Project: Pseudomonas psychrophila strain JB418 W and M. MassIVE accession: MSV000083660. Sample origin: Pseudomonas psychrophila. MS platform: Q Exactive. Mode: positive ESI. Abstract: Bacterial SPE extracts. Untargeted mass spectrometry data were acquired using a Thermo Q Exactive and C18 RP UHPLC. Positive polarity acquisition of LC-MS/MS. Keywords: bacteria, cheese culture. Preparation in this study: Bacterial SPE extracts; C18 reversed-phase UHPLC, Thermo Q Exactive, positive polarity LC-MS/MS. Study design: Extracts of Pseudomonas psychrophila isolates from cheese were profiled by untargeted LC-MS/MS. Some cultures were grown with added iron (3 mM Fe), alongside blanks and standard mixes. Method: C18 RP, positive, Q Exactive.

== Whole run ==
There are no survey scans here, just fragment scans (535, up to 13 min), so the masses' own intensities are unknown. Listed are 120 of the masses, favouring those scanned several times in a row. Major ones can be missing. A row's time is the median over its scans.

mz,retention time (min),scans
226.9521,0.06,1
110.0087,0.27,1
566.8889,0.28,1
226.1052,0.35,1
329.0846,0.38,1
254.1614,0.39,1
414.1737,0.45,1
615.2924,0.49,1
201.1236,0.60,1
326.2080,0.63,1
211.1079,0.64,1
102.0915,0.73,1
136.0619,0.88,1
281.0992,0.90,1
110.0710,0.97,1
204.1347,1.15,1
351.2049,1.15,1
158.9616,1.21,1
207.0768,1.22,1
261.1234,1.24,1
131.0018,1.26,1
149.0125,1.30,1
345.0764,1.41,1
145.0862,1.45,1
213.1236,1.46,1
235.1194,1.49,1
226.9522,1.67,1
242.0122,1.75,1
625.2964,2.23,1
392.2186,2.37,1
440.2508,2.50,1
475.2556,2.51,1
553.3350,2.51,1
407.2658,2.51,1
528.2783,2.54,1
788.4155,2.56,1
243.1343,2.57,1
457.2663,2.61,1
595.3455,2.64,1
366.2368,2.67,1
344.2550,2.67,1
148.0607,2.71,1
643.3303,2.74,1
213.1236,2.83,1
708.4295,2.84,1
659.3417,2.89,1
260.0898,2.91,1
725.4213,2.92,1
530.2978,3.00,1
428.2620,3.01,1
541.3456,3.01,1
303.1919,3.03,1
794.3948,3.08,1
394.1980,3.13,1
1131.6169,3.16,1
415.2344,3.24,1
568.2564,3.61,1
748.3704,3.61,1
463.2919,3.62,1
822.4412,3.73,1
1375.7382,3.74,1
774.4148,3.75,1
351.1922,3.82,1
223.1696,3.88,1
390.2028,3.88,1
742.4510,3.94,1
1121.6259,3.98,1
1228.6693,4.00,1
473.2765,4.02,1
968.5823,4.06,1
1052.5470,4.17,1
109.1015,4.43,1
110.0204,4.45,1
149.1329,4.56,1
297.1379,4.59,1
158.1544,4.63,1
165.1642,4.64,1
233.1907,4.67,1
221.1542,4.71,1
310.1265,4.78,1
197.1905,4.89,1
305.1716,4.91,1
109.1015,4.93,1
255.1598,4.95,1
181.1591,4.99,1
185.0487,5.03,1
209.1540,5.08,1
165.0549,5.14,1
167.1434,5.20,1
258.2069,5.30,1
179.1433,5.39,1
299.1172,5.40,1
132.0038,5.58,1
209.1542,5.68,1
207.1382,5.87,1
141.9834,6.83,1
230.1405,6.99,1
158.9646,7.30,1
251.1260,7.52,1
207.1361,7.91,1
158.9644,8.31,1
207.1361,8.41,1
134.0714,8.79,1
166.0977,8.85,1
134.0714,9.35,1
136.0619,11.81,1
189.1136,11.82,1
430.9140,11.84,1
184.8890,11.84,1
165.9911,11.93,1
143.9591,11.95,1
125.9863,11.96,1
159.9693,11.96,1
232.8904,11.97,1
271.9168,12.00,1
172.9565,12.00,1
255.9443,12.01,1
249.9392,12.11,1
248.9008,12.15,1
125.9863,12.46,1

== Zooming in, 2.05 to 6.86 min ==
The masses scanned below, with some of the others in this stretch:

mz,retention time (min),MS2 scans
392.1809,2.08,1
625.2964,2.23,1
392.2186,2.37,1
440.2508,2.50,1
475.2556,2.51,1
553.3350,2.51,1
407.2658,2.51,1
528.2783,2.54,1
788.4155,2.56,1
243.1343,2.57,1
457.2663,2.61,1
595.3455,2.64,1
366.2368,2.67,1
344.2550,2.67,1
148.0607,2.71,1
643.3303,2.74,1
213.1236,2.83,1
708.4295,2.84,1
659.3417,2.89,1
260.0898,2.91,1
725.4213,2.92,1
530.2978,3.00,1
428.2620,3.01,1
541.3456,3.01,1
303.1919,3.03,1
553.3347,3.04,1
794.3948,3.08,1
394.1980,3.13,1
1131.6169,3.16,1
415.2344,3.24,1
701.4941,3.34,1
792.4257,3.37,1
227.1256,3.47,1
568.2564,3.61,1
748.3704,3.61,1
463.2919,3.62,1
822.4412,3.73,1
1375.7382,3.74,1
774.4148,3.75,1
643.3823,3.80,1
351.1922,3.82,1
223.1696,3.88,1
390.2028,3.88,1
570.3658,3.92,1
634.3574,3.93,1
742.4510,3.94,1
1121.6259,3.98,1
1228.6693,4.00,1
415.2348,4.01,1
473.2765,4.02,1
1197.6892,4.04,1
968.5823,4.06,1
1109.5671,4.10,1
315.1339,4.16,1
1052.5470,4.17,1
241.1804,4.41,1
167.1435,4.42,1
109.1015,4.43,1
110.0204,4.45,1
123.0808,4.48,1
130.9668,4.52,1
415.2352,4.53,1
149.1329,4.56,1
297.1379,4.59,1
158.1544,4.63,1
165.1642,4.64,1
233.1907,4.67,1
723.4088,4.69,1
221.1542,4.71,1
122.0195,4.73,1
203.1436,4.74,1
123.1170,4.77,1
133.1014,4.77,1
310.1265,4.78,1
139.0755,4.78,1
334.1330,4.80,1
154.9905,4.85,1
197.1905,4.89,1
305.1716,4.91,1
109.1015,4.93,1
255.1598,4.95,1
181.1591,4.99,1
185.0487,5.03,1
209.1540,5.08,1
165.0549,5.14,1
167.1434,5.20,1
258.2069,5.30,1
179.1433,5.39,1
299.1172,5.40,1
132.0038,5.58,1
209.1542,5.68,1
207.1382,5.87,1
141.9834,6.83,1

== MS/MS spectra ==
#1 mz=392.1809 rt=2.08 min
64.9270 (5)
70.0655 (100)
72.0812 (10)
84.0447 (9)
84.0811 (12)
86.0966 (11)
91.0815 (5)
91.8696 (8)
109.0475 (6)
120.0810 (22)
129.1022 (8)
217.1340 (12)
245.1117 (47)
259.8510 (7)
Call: Likely formula C19H25N3O6 ([M+H]+, ion C19H26N3O6+). Confidence 0.75.
Chance of each structure for C19H25N3O6 [M+H]+:
- Pro-Phe-Glu, O=C(O)CCC(NC(=O)C(Cc1ccccc1)NC(=O)C1CCCN1)C(=O)O (9%)
- Pro-Glu-Phe, O=C(O)CCC(NC(=O)C1CCCN1)C(=O)NC(Cc1ccccc1)C(=O)O (9%)
- COC(=O)C(CC(=O)O)NC(=O)C1CCCN1C(=O)C(N)Cc1ccccc1 (in silico) (3%)
- something else (79%)
Assigned peaks:
- 70.0655: C4H8N+
- 72.0812: C4H10N+
- 84.0447: C4H6NO+
- 84.0811: C5H10N+
- 86.0966: C5H12N+
- 120.0810: C8H10N+
- 129.1022: C6H13N2O+
- 217.1340: C13H17N2O+ (loss of C6H9NO5)

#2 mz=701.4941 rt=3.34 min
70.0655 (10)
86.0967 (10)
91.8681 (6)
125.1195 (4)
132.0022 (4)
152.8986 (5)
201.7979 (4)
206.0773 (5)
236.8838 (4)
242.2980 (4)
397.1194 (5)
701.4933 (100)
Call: [M+Na]+ of C36H66N6O6; best candidate, uncertain: O=C1CCCCCNC(=O)CCCCCNC(=O)CCCCCNC(=O)CCCCCNC(=O)CCCCCNC(=O)CCCCCN1. This ion alone may not settle the call. Confidence 0.69.
Assigned peaks:
- 70.0655: C4H8N+
- 86.0967: C5H12N+
- 206.0773: C6H12N3O5+
- 701.4933: C36H66N6NaO6+ (precursor)

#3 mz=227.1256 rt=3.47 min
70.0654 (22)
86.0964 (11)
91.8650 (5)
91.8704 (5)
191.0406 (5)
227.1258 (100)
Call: Small ions: 86.0964 C5H12N+, 70.0654 C4H8N+. Possible markers: 86.0964 (leucine or isoleucine immonium), 70.0654 (proline immonium). No formula scored well. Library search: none.

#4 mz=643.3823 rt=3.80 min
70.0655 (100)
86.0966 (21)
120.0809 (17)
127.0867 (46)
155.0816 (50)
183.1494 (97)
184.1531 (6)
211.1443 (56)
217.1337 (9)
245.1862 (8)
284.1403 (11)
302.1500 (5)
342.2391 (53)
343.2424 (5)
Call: Likely formula C33H50N6O7 ([M+H]+, ion C33H51N6O7+). Confidence 0.99. Likely class: Polypeptides.
Chance of each structure for C33H50N6O7 [M+H]+:
- CCC(C)C(NC(=O)C(NC(=O)C1CCCN1C(=O)C(Cc1ccccc1)NC(=O)C1CCCN1C(=O)CN)C(C)CC)C(=O)O (20%)
- CCC(C)C(NC(=O)C1CCCN1C(=O)C(Cc1ccccc1)NC(=O)C1CCCN1C(=O)CN)C(=O)NC(CC(C)C)C(=O)O (8%)
- something else (72%)
Assigned peaks:
- 70.0655: C4H8N+
- 86.0966: C5H12N+
- 120.0809: C8H10N+
- 127.0867: C6H11N2O+
- 155.0816: C7H11N2O2+
- 183.1494: C10H19N2O+
- 211.1443: C11H19N2O2+
- 217.1337: C13H17N2O+
- 245.1862: C12H25N2O3+
- 284.1403: C16H18N3O2+
- 302.1500: C16H20N3O3+
- 342.2391: C17H32N3O4+

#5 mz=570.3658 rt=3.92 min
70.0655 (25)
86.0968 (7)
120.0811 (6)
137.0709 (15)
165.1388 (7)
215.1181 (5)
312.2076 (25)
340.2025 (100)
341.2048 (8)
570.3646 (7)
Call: Ion formula probably C31H48N5O5+. This ion alone may not settle the call. Confidence 0.61.
Assigned peaks:
- 70.0655: C4H8N+
- 86.0968: C5H12N+
- 120.0811: C8H10N+
- 137.0709: C7H9N2O+
- 165.1388: C10H17N2+
- 215.1181: C13H15N2O+
- 312.2076: C19H26N3O+
- 340.2025: C20H26N3O2+
- 570.3646: C31H48N5O5+ (precursor)

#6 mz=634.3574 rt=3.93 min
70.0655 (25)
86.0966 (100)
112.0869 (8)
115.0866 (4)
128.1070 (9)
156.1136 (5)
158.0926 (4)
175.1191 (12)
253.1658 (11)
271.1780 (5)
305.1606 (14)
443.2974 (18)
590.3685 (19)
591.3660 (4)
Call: Likely formula C30H47N7O8 ([M+H]+, ion C30H48N7O8+). Confidence 0.82.
Assigned peaks:
- 70.0655: C4H8N+
- 86.0966: C5H12N+
- 112.0869: C5H10N3+
- 115.0866: C5H11N2O+
- 128.1070: C7H14NO+
- 156.1136: C7H14N3O+
- 175.1191: C6H15N4O2+
- 443.2974: C20H39N6O5+ (loss of C10H9NO3)
- 590.3685: C29H48N7O6+ (loss of CO2)

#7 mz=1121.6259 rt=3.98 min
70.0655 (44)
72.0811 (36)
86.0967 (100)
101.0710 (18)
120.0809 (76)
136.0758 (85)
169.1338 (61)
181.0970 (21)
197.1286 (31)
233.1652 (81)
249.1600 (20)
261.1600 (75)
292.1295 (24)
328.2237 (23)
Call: Ion formula probably C56H85N10O14+. Confidence 0.81.
Assigned peaks:
- 70.0655: C4H8N+
- 72.0811: C4H10N+
- 86.0967: C5H12N+
- 101.0710: C4H9N2O+
- 120.0809: C8H10N+
- 136.0758: C8H10NO+
- 169.1338: C9H17N2O+
- 181.0970: C9H13N2O2+
- 197.1286: C10H17N2O2+
- 233.1652: C14H21N2O+
- 249.1600: C14H21N2O2+
- 261.1600: C15H21N2O2+
- 292.1295: C14H18N3O4+

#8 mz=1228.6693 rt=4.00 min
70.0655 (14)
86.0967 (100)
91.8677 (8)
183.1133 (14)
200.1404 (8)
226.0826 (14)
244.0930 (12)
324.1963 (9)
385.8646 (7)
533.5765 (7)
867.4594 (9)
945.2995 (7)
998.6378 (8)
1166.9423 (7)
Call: Small ions: 86.0967 C5H12N+, 70.0655 C4H8N+. Possible markers: 86.0967 (leucine or isoleucine immonium). No formula scored well. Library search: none.

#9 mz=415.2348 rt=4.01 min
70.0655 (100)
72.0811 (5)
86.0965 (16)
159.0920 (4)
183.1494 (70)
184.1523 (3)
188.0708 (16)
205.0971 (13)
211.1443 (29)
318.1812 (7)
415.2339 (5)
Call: Likely formula C22H30N4O4 ([M+H]+, ion C22H31N4O4+). Confidence 1.00.
Chance of each structure for C22H30N4O4 [M+H]+:
- CC(C)CC(NC(=O)C1CCCN1)C(=O)NC(Cc1c[nH]c2ccccc12)C(=O)O (23%)
- CCC(C)C(NC(=O)C1CCCN1)C(=O)NC(Cc1c[nH]c2ccccc12)C(=O)O (10%)
- something else (67%)
Assigned peaks:
- 70.0655: C4H8N+
- 72.0811: C4H10N+
- 86.0965: C5H12N+
- 159.0920: C10H11N2+
- 183.1494: C10H19N2O+
- 188.0708: C11H10NO2+
- 205.0971: C11H13N2O2+
- 211.1443: C11H19N2O2+
- 318.1812: C17H24N3O3+ (loss of C5H7NO)
- 415.2339: C22H31N4O4+ (precursor)

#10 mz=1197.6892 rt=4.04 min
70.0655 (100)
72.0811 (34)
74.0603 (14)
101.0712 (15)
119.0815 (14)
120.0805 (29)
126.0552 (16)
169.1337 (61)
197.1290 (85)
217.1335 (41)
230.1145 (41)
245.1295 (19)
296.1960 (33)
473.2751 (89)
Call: Small ions: 169.1337 C9H17N2O+, 126.0552 C6H8NO2+, 120.0805 C8H10N+, 119.0815 C4H11N2O2+, 101.0712 C4H9N2O+, 74.0603 C3H8NO+, 72.0811 C4H10N+, 70.0655 C4H8N+. Possible markers: 120.0805 (phenylalanine immonium), 70.0655 (proline immonium). No formula scored well. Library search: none.

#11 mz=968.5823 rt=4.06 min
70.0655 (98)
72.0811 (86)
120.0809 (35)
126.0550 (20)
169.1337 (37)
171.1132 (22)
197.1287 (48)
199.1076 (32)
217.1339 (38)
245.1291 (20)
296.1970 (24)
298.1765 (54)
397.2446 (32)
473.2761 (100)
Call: Tentatively CC(C)CC(NC(=O)C(Cc1ccccc1)NC(=O)C1CCCN1C(=O)C1CCCN1C(=O)C(NC(=O)C(NC(=O)C(NC(=O)C1CCCN1C(=O)C(N)C(C)O)C(C)C)C(C)C)C(C)C)C(=O)O or a related isomer (C49H77N9O11, [M+H]+). Confidence 0.51. Likely class: Polypeptides.
Chance of each structure for C49H77N9O11 [M+H]+:
- CC(C)CC(NC(=O)C(Cc1ccccc1)NC(=O)C1CCCN1C(=O)C1CCCN1C(=O)C(NC(=O)C(NC(=O)C(NC(=O)C1CCCN1C(=O)C(N)C(C)O)C(C)C)C(C)C)C(C)C)C(=O)O (29%)
- something else (71%)
Assigned peaks:
- 70.0655: C4H8N+
- 72.0811: C4H10N+
- 120.0809: C8H10N+
- 126.0550: C6H8NO2+
- 169.1337: C9H17N2O+
- 171.1132: C8H15N2O2+
- 197.1287: C10H17N2O2+
- 199.1076: C9H15N2O3+
- 217.1339: C13H17N2O+
- 245.1291: C14H17N2O2+
- 296.1970: C15H26N3O3+
- 298.1765: C14H24N3O4+

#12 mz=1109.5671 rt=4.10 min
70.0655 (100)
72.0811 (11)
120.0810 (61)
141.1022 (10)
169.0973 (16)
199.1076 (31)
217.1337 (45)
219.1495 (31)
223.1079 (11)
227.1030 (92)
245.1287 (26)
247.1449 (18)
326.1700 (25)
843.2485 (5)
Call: Tentatively CC(NC(=O)C(NC(=O)C(N)Cc1ccccc1)C(C)C)C(=O)N1CCCC1C(=O)NC(Cc1ccccc1)C(=O)N1CCCC1C(=O)NC(CCC(=O)O)C(=O)NC(C(=O)NC(Cc1ccccc1)C(=O)NCC(=O)O)C(C)C or a related isomer (C57H76N10O13, [M+H]+). Confidence 0.50. Likely class: Polypeptides.
Chance of each structure for C57H76N10O13 [M+H]+:
- CC(NC(=O)C(NC(=O)C(N)Cc1ccccc1)C(C)C)C(=O)N1CCCC1C(=O)NC(Cc1ccccc1)C(=O)N1CCCC1C(=O)NC(CCC(=O)O)C(=O)NC(C(=O)NC(Cc1ccccc1)C(=O)NCC(=O)O)C(C)C (22%)
- something else (78%)
Assigned peaks:
- 70.0655: C4H8N+
- 72.0811: C4H10N+
- 120.0810: C8H10N+
- 141.1022: C7H13N2O+
- 169.0973: C8H13N2O2+
- 199.1076: C9H15N2O3+
- 217.1337: C13H17N2O+
- 219.1495: C13H19N2O+
- 223.1079: C11H15N2O3+
- 227.1030: C10H15N2O4+
- 245.1287: C14H17N2O2+
- 247.1449: C14H19N2O2+

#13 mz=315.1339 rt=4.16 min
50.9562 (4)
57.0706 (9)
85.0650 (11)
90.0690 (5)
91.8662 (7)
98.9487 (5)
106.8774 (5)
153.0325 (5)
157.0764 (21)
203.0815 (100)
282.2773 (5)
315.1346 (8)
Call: Ion formula probably C17H19N2O4+. Confidence 0.90.
Assigned peaks:
- 57.0706: C4H9+
- 85.0650: C5H9O+
- 157.0764: C10H9N2+ (loss of C7H10O4)
- 203.0815: C11H11N2O2+ (loss of C6H8O2)
- 315.1346: C17H19N2O4+ (precursor)

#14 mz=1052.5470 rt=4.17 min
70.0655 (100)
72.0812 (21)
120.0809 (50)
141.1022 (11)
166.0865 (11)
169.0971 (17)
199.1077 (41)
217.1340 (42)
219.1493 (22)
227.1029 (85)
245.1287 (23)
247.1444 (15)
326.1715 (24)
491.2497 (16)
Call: Tentatively CC(NC(=O)C(NC(=O)C(N)Cc1ccccc1)C(C)C)C(=O)N1CCCC1C(=O)NC(Cc1ccccc1)C(=O)N1CCCC1C(=O)NC(CCC(=O)O)C(=O)NC(C(=O)NC(Cc1ccccc1)C(=O)O)C(C)C or a related isomer (C55H73N9O12, [M+H]+). Confidence 0.64. Likely class: Carboxylic acids and derivatives.
Assigned peaks:
- 70.0655: C4H8N+
- 72.0812: C4H10N+
- 120.0809: C8H10N+
- 141.1022: C7H13N2O+
- 166.0865: C9H12NO2+
- 169.0971: C8H13N2O2+
- 199.1077: C9H15N2O3+
- 217.1340: C13H17N2O+
- 219.1493: C13H19N2O+
- 227.1029: C10H15N2O4+
- 245.1287: C14H17N2O2+
- 247.1444: C14H19N2O2+

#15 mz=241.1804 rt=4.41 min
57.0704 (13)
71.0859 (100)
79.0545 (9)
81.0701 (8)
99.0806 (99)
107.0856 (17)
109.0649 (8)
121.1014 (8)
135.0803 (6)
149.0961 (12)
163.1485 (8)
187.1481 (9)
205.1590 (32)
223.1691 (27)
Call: Tentatively the lipid FA 14:2;O (C14H24O3, [M+H]+). Confidence 0.57.
Assigned peaks:
- 57.0704: C4H9+ (loss of C10H16O3)
- 71.0859: C5H11+ (loss of C9H14O3)
- 79.0545: C6H7+ (loss of C8H18O3)
- 81.0701: C6H9+ (loss of C8H16O3)
- 99.0806: C6H11O+ (loss of C8H14O2)
- 107.0856: C8H11+ (loss of C6H14O3)
- 109.0649: C7H9O+ (loss of C7H16O2)
- 121.1014: C9H13+ (loss of C5H12O3)
- 163.1485: C12H19+ (loss of C2H6O3)
- 187.1481: C14H19+ (loss of 3 H2O)
- 205.1590: C14H21O+ (loss of 2 H2O)
- 223.1691: C14H23O2+ (loss of H2O)

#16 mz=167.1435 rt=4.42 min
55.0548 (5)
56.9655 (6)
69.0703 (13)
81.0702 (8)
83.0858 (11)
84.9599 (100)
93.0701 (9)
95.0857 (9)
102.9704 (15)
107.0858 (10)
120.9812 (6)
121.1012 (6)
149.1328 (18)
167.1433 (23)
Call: Ion formula C11H19O+; adduct and structure open. Some main peaks are unassigned, so the spectrum may be mixed.

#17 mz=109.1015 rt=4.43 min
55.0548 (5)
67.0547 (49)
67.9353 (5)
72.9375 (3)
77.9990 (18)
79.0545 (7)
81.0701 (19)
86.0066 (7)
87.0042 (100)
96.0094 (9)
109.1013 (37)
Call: Ion formula C8H13+; adduct and structure open. This scan alone may not settle the call. Some main peaks are unassigned, so the spectrum may be mixed.

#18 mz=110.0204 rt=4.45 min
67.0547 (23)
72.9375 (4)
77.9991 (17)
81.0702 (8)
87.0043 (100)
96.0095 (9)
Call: No formula scored well. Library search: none.

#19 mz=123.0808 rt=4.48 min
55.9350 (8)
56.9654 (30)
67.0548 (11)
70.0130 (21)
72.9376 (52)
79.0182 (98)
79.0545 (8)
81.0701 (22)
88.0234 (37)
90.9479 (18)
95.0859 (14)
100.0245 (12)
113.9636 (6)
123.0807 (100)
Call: Likely formula C8H10O ([M+H]+, ion C8H11O+).

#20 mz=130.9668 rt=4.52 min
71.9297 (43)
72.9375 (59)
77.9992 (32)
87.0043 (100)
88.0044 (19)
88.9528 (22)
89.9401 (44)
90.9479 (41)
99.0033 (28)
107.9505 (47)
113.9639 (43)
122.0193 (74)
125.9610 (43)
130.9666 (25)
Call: Probably not a sample metabolite as such: iron adduct ion, FeC2H5NO2+. Confidence 0.97.

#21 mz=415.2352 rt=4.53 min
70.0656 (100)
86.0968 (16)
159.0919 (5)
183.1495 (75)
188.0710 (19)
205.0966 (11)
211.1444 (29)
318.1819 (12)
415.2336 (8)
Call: Likely formula C22H30N4O4 ([M+H]+, ion C22H31N4O4+). Confidence 1.00.
Chance of each structure for C22H30N4O4 [M+H]+:
- CC(C)CC(NC(=O)C1CCCN1)C(=O)NC(Cc1c[nH]c2ccccc12)C(=O)O (23%)
- CCC(C)C(NC(=O)C1CCCN1)C(=O)NC(Cc1c[nH]c2ccccc12)C(=O)O (10%)
- something else (67%)
Assigned peaks:
- 70.0656: C4H8N+
- 86.0968: C5H12N+
- 159.0919: C10H11N2+
- 183.1495: C10H19N2O+
- 188.0710: C11H10NO2+
- 205.0966: C11H13N2O2+
- 211.1444: C11H19N2O2+
- 318.1819: C17H24N3O3+ (loss of C5H7NO)
- 415.2336: C22H31N4O4+ (precursor)

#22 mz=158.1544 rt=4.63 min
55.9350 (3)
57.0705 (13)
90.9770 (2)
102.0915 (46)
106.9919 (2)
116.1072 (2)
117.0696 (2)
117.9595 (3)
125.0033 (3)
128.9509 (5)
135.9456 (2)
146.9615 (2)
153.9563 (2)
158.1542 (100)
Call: Ion formula C9H20NO+; adduct and structure open. This scan alone may not settle the call. Confidence 0.94.
Assigned peaks:
- 57.0705: C4H9+ (loss of C5H11NO)
- 102.0915: C5H12NO+ (loss of C4H8)
- 158.1542: C9H20NO+ (precursor)

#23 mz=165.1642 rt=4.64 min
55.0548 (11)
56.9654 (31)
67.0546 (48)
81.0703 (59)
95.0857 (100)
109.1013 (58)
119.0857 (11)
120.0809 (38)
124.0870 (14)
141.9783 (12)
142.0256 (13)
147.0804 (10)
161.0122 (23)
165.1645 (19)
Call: Mass differences fit C4H8 to 109.1013. Formula candidates: C12H21+ 0.77. Under C12H21+: fragment formulas: 109.1013 C8H13+, 95.0857 C7H11+, 81.0703 C6H9+, 67.0546 C5H7+, 55.0548 C4H7+. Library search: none.

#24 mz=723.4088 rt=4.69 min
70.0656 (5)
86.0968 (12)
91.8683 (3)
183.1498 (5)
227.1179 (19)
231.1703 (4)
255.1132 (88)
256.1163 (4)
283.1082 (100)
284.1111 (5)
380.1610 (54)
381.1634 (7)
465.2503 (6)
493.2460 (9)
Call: Small ions: 86.0968 C5H12N+, 70.0656 C4H8N+. No formula scored well. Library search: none.

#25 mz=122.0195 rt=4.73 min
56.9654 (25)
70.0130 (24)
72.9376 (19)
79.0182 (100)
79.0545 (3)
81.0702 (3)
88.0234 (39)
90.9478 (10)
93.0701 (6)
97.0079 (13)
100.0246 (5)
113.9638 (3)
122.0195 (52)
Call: No formula scored well. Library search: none.

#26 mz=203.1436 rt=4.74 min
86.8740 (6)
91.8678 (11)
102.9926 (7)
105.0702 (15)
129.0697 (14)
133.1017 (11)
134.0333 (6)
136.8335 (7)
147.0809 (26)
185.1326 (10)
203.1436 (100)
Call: [M+H]+ of C14H18O; best candidate, uncertain: Jasminaldehyde, CCCCCC(C=O)=Cc1ccccc1. Confidence 0.53.
Chance of each structure for C14H18O [M+H]+:
- Jasminaldehyde, CCCCCC(C=O)=Cc1ccccc1 (53%)
- something else (47%)
Assigned peaks:
- 105.0702: C8H9+ (loss of C6H10O)
- 129.0697: C10H9+ (loss of C4H10O)
- 133.1017: C10H13+ (loss of C4H6O)
- 147.0809: C10H11O+ (loss of C4H8)
- 185.1326: C14H17+ (loss of H2O)
- 203.1436: C14H19O+ (precursor)

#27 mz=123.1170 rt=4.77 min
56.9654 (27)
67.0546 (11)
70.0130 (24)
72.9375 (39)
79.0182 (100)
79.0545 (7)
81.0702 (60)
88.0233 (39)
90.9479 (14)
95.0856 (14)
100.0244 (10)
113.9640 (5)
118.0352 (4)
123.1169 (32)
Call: Ion formula probably C9H15+. Some main peaks are unassigned, so the spectrum may be mixed.

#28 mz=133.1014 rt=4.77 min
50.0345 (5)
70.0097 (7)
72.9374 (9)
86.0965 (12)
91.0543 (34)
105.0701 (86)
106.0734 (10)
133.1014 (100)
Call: Mass differences fit C2H4 to 105.0701, C3H6 to 91.0543. Small ions: 105.0701 C8H9+, 91.0543 C7H7+. Possible markers: 91.0543 (benzyl or tropylium). No formula scored well. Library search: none.

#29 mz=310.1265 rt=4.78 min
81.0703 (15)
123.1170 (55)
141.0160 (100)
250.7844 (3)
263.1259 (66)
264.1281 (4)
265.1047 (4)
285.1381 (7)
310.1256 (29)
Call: Ion formula probably C13H21NNaO6+. Confidence 0.62.
Assigned peaks:
- 81.0703: C6H9+
- 123.1170: C9H15+ (loss of C4H6NNaO6)
- 141.0160: C4H6NaO4+ (loss of C9H15NO2)
- 310.1256: C13H21NNaO6+ (precursor)

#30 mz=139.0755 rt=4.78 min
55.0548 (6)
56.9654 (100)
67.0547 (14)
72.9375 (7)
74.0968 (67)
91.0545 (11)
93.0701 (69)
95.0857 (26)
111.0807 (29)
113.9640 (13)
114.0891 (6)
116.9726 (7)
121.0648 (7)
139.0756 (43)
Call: Ion formula C8H11O2+; adduct and structure open.

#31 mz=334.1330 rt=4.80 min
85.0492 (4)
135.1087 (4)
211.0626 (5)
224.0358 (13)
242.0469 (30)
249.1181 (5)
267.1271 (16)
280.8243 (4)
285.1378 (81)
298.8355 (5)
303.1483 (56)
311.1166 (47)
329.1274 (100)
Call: Reads as metal adduct ion. Confidence 0.50.

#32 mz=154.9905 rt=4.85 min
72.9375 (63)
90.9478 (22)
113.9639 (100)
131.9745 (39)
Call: Reads as inorganic or metal-containing ion. Confidence 0.80.

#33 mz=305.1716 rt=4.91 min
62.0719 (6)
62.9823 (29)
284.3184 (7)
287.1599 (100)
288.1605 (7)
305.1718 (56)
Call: Mass differences fit H2O to 287.1599. Formula candidates: C13H25N2O6+ 0.73. The first would be C13H24N2O6 as [M+H]+. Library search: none.

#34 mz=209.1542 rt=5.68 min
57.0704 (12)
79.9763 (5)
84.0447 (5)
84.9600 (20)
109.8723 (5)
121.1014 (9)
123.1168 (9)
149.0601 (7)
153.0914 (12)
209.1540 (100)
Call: Ion formula probably C13H21O2+.

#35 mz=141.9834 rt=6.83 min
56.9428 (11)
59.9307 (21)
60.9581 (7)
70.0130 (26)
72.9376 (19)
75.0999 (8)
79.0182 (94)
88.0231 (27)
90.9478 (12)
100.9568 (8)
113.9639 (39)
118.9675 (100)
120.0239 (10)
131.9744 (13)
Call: Small ions: 79.0182 C5H3O+. No formula scored well. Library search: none.

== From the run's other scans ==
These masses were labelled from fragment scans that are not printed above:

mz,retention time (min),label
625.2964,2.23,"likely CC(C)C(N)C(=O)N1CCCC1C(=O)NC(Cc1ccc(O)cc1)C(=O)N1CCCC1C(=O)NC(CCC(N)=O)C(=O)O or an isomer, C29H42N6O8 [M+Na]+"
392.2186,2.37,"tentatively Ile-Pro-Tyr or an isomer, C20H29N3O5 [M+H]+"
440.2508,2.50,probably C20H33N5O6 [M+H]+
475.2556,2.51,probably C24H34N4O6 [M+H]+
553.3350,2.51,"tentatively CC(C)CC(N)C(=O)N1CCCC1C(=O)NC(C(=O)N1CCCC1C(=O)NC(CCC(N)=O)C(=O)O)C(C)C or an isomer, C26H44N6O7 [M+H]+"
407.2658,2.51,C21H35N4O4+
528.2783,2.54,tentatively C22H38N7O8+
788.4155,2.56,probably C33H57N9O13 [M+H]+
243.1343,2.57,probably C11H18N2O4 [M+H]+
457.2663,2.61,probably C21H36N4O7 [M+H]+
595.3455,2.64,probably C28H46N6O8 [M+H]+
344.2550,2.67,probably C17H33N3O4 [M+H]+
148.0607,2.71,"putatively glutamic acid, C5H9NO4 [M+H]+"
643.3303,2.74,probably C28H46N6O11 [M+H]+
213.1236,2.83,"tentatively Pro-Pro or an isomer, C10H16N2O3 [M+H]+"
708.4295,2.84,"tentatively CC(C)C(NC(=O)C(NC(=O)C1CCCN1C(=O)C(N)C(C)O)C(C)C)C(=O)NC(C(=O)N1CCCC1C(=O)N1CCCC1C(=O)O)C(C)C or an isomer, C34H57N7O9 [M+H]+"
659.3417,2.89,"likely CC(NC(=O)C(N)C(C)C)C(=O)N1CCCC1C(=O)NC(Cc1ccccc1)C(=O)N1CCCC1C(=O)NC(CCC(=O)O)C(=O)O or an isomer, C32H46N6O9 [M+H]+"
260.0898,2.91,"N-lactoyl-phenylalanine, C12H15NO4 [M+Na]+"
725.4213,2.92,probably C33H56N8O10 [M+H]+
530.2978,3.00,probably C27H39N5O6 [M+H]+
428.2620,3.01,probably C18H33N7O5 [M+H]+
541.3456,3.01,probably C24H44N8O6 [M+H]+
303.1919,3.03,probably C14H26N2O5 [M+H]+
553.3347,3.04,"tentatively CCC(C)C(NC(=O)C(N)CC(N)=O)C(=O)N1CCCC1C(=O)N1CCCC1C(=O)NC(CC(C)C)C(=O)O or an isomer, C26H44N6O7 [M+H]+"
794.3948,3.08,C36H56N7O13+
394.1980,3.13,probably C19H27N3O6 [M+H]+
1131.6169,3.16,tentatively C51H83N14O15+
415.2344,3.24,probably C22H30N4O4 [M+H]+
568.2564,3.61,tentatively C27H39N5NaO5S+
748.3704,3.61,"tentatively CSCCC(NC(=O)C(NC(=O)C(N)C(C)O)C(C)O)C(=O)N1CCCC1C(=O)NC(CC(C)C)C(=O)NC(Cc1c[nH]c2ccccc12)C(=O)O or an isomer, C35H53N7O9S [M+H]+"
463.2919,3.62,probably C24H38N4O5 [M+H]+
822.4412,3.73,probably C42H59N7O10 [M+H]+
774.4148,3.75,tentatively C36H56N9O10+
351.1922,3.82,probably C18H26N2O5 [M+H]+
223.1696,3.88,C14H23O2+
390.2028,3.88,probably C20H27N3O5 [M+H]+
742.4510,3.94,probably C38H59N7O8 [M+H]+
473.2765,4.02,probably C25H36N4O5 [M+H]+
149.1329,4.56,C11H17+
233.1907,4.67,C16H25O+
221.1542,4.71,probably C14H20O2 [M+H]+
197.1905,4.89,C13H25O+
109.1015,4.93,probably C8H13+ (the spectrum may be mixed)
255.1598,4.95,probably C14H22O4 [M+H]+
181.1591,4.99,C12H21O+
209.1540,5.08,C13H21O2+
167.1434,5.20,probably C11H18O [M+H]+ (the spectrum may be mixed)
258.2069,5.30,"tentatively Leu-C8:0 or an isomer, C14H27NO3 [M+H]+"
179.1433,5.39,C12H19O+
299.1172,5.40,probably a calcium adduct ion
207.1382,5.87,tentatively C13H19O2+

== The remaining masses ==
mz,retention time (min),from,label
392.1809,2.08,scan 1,probably C19H25N3O6 [M+H]+
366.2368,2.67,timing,probably [M+Na]+ of the molecule that gives 344.2550 (C17H33N3O4)
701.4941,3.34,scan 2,"tentatively O=C1CCCCCNC(=O)CCCCCNC(=O)CCCCCNC(=O)CCCCCNC(=O)CCCCCNC(=O)CCCCCN1, C36H66N6O6 [M+Na]+, usually a lab contaminant"
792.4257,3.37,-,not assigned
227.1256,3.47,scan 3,not assigned
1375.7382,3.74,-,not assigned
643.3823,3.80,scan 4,probably C33H50N6O7 [M+H]+
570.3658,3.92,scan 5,tentatively C31H48N5O5+
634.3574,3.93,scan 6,probably C30H47N7O8 [M+H]+
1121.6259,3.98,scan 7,tentatively C56H85N10O14+
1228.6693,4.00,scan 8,not assigned
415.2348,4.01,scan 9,probably C22H30N4O4 [M+H]+
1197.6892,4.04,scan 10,not assigned
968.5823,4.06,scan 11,"tentatively CC(C)CC(NC(=O)C(Cc1ccccc1)NC(=O)C1CCCN1C(=O)C1CCCN1C(=O)C(NC(=O)C(NC(=O)C(NC(=O)C1CCCN1C(=O)C(N)C(C)O)C(C)C)C(C)C)C(C)C)C(=O)O or an isomer, C49H77N9O11 [M+H]+"
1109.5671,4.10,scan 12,"tentatively CC(NC(=O)C(NC(=O)C(N)Cc1ccccc1)C(C)C)C(=O)N1CCCC1C(=O)NC(Cc1ccccc1)C(=O)N1CCCC1C(=O)NC(CCC(=O)O)C(=O)NC(C(=O)NC(Cc1ccccc1)C(=O)NCC(=O)O)C(C)C or an isomer, C57H76N10O13 [M+H]+"
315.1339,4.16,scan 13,tentatively C17H19N2O4+
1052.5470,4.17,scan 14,"tentatively CC(NC(=O)C(NC(=O)C(N)Cc1ccccc1)C(C)C)C(=O)N1CCCC1C(=O)NC(Cc1ccccc1)C(=O)N1CCCC1C(=O)NC(CCC(=O)O)C(=O)NC(C(=O)NC(Cc1ccccc1)C(=O)O)C(C)C or an isomer, C55H73N9O12 [M+H]+"
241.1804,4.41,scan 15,"tentatively FA 14:2;O, C14H24O3 [M+H]+"
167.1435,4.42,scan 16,probably C11H19O+ (the spectrum may be mixed)
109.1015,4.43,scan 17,probably C8H13+ (the spectrum may be mixed)
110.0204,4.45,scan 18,not assigned
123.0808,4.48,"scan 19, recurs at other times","probably C8H10O [M+H]+ (perhaps background, or a peak's tail)"
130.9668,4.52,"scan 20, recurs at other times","probably an iron adduct ion (perhaps background, or a peak's tail)"
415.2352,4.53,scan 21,probably C22H30N4O4 [M+H]+
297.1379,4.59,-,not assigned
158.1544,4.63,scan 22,probably C9H20NO+
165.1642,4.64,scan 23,not assigned
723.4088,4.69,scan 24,not assigned
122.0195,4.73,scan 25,not assigned
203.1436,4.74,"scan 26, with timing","tentatively Jasminaldehyde, C14H18O [M+H]+, though it may just be [M+H-H2O]+ of the molecule that gives 221.1542 (C14H20O2)"
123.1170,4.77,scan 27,tentatively C9H15+ (the spectrum may be mixed)
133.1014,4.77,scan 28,not assigned
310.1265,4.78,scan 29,tentatively C13H21NNaO6+
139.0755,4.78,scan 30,probably C8H11O2+
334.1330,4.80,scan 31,probably a metal adduct ion
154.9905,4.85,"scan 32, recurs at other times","probably an inorganic or metal-containing ion (perhaps background, or a peak's tail)"
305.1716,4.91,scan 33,not assigned
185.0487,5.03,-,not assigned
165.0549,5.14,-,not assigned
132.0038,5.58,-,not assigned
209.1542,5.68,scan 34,tentatively C13H21O2+
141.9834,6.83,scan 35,not assigned

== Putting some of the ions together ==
- At 2.67 min, 2 masses probably come from one molecule, C17H33N3O4: 344.2550 [M+H]+ and 366.2368 [M+Na]+.